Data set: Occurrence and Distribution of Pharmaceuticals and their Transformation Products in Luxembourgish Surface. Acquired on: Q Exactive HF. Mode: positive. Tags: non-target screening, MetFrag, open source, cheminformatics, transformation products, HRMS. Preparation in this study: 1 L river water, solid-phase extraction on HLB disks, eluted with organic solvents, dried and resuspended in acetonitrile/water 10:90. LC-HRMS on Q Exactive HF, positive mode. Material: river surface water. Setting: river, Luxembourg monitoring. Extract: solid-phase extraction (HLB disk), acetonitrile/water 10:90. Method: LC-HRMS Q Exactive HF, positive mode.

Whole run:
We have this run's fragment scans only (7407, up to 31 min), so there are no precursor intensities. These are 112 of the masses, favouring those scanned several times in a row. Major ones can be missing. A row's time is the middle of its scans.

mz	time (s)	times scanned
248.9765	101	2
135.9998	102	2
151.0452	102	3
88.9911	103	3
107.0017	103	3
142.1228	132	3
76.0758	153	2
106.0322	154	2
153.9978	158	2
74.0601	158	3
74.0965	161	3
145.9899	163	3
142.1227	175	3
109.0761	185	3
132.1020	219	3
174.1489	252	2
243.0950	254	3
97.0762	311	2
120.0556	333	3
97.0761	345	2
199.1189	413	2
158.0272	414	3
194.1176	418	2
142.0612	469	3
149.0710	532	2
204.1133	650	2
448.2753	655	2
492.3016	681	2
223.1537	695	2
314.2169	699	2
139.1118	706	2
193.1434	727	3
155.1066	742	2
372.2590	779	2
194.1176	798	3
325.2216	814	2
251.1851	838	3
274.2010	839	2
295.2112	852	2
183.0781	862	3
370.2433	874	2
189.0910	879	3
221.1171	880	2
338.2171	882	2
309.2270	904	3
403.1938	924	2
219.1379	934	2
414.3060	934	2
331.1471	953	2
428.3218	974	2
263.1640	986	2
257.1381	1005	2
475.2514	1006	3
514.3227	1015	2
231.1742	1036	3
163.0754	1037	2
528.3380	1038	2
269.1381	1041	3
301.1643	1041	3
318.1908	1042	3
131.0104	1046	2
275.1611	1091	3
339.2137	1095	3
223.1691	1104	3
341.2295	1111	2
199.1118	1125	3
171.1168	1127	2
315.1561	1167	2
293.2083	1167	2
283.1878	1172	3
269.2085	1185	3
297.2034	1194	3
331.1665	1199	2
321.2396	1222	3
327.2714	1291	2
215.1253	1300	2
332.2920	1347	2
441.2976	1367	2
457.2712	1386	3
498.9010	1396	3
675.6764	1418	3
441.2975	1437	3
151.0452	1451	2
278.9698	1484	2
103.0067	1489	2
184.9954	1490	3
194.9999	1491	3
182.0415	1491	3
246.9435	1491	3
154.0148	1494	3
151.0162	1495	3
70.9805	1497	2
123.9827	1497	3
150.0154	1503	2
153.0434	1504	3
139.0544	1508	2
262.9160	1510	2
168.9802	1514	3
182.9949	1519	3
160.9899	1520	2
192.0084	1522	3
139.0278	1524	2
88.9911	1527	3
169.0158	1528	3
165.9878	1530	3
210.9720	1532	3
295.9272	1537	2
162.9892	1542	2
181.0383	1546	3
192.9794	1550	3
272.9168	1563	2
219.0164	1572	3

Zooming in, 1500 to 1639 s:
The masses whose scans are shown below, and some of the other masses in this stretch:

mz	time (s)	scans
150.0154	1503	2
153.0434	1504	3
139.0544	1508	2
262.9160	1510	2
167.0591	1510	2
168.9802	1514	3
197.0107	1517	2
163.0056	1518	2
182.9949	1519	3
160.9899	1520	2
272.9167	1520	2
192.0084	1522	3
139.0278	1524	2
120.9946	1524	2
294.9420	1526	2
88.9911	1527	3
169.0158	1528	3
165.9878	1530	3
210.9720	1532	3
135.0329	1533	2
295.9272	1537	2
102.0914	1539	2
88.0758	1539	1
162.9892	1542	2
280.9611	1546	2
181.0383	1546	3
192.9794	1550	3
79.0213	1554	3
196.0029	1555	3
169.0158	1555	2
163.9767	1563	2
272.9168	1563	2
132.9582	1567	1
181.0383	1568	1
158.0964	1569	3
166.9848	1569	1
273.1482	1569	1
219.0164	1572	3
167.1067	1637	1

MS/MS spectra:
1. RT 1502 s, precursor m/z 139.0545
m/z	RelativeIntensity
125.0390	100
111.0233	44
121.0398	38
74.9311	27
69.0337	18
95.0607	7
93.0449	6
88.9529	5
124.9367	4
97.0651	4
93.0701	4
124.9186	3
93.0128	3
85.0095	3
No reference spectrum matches. No confident formula. Mass differences fit C2H4 to 111.0233.

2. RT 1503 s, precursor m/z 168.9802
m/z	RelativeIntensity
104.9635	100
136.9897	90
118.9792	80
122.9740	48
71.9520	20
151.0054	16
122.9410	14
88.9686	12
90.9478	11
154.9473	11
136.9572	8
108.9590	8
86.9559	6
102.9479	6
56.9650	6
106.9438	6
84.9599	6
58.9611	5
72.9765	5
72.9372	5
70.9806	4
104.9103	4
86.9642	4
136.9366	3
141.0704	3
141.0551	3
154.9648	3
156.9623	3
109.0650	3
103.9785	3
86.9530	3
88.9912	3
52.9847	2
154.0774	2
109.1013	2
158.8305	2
Reads as inorganic or metal-containing ion. Estimated probability 0.80.

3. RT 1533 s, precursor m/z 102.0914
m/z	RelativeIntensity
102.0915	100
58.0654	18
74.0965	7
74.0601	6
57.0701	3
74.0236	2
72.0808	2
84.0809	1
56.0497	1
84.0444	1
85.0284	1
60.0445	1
Composition C5H12NO+; not identified further. Estimated probability 1.00.
Annotated peaks:
  56.0497 C3H6N+
  57.0701 C4H9+
  58.0654 C3H8N+
  72.0808 C4H10N+
  74.0601 C3H8NO+
  74.0965 C4H12N+
  84.0809 C5H10N+
  102.0915 precursor

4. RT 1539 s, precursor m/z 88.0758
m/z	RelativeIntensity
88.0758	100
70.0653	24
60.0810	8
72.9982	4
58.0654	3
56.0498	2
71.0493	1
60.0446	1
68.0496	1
C4H10NO+; most likely C4H9NO as [M+H]+. No structure assigned. Estimated probability 0.79.
Chance of each structure for C4H9NO [M+H]+:
  2-methylazetidin-2-ol, CC1(O)CCN1, p=0.04
  3-aminobut-3-en-2-ol, C=C(N)C(C)O, p=0.04
  1-imino-2-methylpropan-2-ol, CC(C)(O)C=N, p=0.03
  other, p=0.89
Annotated peaks:
  56.0498 C3H6N+
  58.0654 C3H8N+
  60.0810 C3H10N+
  70.0653 C4H8N+
  88.0758 precursor

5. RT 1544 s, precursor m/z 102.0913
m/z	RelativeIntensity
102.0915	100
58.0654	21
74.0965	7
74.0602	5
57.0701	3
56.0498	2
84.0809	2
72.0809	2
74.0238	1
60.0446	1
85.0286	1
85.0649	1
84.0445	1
Composition C5H12NO+; not identified further. Estimated probability 1.00.
Annotated peaks:
  56.0498 C3H6N+
  57.0701 C4H9+
  58.0654 C3H8N+
  60.0446 C2H6NO+
  72.0809 C4H10N+
  74.0602 C3H8NO+
  74.0965 C4H12N+
  84.0809 C5H10N+
  102.0915 precursor

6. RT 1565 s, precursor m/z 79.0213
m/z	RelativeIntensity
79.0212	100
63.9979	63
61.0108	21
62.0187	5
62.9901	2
C2H6OS, seen as [M+H]+; assigned to Dimethyl sulfoxide, C[S+](C)[O-]. Estimated probability 0.90.
Chance of each structure for C2H6OS [M+H]+:
  Dimethyl sulfoxide, C[S+](C)[O-], p=0.90
  other, p=0.10
Annotated peaks:
  61.0108 C2H5S+
  79.0212 precursor

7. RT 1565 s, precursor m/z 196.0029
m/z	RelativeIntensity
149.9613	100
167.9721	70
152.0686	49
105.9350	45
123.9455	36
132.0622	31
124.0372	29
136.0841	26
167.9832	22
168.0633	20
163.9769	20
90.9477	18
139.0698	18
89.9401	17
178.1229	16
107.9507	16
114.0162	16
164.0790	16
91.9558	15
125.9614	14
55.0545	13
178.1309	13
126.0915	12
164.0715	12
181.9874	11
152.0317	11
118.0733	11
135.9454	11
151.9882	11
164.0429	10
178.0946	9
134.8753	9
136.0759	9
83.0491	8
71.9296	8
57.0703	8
Reads as iron adduct ion (FeC4H12O5+). Estimated probability 0.97.

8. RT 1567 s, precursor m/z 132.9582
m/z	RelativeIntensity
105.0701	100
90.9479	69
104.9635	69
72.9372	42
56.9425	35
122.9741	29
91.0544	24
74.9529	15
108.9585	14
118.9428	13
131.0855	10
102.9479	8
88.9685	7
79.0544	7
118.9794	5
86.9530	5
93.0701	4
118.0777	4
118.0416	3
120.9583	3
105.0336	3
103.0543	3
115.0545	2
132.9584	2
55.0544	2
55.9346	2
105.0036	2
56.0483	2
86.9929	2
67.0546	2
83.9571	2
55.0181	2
Reads as inorganic or metal-containing ion. Estimated probability 0.80.

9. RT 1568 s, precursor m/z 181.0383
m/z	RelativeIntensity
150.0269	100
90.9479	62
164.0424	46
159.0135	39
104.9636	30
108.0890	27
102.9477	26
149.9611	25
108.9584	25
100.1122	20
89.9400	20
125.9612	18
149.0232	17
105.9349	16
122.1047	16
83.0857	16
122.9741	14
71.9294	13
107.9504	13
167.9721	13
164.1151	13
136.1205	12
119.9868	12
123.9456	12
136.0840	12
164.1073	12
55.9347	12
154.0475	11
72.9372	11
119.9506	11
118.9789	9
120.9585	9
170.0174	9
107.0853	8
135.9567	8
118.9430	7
Reads as inorganic or metal-containing ion. This scan alone may not settle the call. Estimated probability 0.78.

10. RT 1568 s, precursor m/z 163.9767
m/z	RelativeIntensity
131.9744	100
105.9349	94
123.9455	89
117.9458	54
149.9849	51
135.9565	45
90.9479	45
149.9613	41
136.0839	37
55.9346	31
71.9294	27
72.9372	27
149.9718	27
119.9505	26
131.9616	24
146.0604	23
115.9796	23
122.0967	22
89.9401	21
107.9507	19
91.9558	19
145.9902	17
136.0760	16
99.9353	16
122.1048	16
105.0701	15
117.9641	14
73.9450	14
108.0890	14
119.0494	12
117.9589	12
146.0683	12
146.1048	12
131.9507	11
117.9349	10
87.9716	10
Reads as inorganic or metal-containing ion. Estimated probability 0.80.

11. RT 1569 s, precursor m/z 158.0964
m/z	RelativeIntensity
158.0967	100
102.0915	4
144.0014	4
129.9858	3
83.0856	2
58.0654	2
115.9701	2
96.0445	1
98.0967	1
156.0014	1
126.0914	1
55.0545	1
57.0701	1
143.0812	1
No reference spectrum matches. No confident formula.

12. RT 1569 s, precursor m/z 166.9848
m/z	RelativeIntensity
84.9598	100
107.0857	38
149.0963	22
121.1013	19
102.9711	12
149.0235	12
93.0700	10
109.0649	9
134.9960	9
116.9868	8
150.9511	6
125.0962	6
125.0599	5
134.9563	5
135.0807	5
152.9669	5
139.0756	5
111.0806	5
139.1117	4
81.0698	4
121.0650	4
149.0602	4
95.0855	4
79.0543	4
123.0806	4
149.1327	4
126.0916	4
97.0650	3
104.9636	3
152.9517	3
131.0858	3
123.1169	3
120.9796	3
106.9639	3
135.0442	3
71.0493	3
Reads as inorganic or metal-containing ion. This scan alone may not settle the call. Estimated probability 0.78.

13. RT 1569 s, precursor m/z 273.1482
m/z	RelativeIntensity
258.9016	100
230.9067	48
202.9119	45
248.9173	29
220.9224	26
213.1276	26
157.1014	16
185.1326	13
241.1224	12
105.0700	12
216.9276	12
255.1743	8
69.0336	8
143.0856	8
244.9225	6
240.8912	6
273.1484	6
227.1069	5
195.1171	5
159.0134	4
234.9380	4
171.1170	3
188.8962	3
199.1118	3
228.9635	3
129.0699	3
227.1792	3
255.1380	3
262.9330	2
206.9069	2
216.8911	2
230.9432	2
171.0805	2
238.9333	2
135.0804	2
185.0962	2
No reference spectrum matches. No confident formula. Mass differences fit CH4O to 241.1224, C2H4O2 to 213.1276. Fragments with one fitting formula: 157.1014 C12H13+, 143.0856 C11H11+, 105.0700 C8H9+, 69.0336 C4H5O+.

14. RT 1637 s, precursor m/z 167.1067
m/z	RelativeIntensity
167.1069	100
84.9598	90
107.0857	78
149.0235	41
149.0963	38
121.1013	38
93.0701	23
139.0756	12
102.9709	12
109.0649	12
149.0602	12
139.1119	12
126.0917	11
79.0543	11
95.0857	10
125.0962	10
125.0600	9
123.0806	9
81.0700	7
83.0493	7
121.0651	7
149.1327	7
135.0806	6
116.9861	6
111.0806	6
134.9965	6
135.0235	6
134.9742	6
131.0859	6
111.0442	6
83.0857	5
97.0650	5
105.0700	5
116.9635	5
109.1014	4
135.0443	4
Composition C10H15O2+; not identified further. This scan alone may not settle the call. Estimated probability 0.98.
Annotated peaks:
  79.0543 C6H7+
  81.0700 C6H9+
  83.0493 C5H7O+
  83.0857 C6H11+
  93.0701 C7H9+
  95.0857 C7H11+
  97.0650 C6H9O+
  105.0700 C8H9+
  107.0857 C8H11+
  109.0649 C7H9O+
  109.1014 C8H13+
  111.0442 C6H7O2+
  111.0806 C7H11O+
  121.0651 C8H9O+
  121.1013 C9H13+
  123.0806 C8H11O+
  125.0600 C7H9O2+
  125.0962 C8H13O+
  131.0859 C10H11+
  135.0806 C9H11O+
  139.0756 C8H11O2+
  139.1119 C9H15O+
  149.0963 C10H13O+
  167.1069 precursor

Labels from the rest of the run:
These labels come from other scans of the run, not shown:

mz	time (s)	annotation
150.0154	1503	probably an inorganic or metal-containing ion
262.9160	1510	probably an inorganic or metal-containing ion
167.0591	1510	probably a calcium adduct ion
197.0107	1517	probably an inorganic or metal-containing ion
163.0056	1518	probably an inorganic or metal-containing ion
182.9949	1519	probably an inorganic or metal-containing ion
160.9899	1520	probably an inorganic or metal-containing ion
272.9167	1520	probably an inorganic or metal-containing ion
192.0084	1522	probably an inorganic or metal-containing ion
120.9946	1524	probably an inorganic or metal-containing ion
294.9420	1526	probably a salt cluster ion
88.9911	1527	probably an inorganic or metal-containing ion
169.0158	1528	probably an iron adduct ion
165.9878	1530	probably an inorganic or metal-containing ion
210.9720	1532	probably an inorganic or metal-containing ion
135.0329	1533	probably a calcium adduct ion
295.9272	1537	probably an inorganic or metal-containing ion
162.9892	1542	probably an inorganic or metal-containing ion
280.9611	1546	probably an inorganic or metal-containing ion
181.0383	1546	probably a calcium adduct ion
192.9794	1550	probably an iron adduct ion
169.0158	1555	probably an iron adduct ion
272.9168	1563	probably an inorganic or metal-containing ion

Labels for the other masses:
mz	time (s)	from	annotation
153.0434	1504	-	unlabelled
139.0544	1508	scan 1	unlabelled
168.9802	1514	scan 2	probably an inorganic or metal-containing ion
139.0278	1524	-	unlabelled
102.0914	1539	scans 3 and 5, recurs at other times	C5H12NO+ (perhaps background, or a peak's tail)
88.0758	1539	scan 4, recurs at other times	probably C4H9NO [M+H]+ (perhaps background, or a peak's tail)
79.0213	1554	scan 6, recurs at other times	Dimethyl sulfoxide, C2H6OS [M+H]+, usually a lab contaminant (perhaps background, or a peak's tail)
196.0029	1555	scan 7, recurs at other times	probably an iron adduct ion (perhaps background, or a peak's tail)
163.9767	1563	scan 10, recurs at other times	probably an inorganic or metal-containing ion (perhaps background, or a peak's tail)
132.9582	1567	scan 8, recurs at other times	probably an inorganic or metal-containing ion (perhaps background, or a peak's tail)
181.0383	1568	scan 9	probably an inorganic or metal-containing ion
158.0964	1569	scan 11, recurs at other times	unlabelled (perhaps background, or a peak's tail)
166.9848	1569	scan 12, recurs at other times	probably an inorganic or metal-containing ion (perhaps background, or a peak's tail)
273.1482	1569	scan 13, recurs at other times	unlabelled (perhaps background, or a peak's tail)
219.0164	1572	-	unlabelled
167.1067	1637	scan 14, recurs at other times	probably C10H15O2+ (perhaps background, or a peak's tail)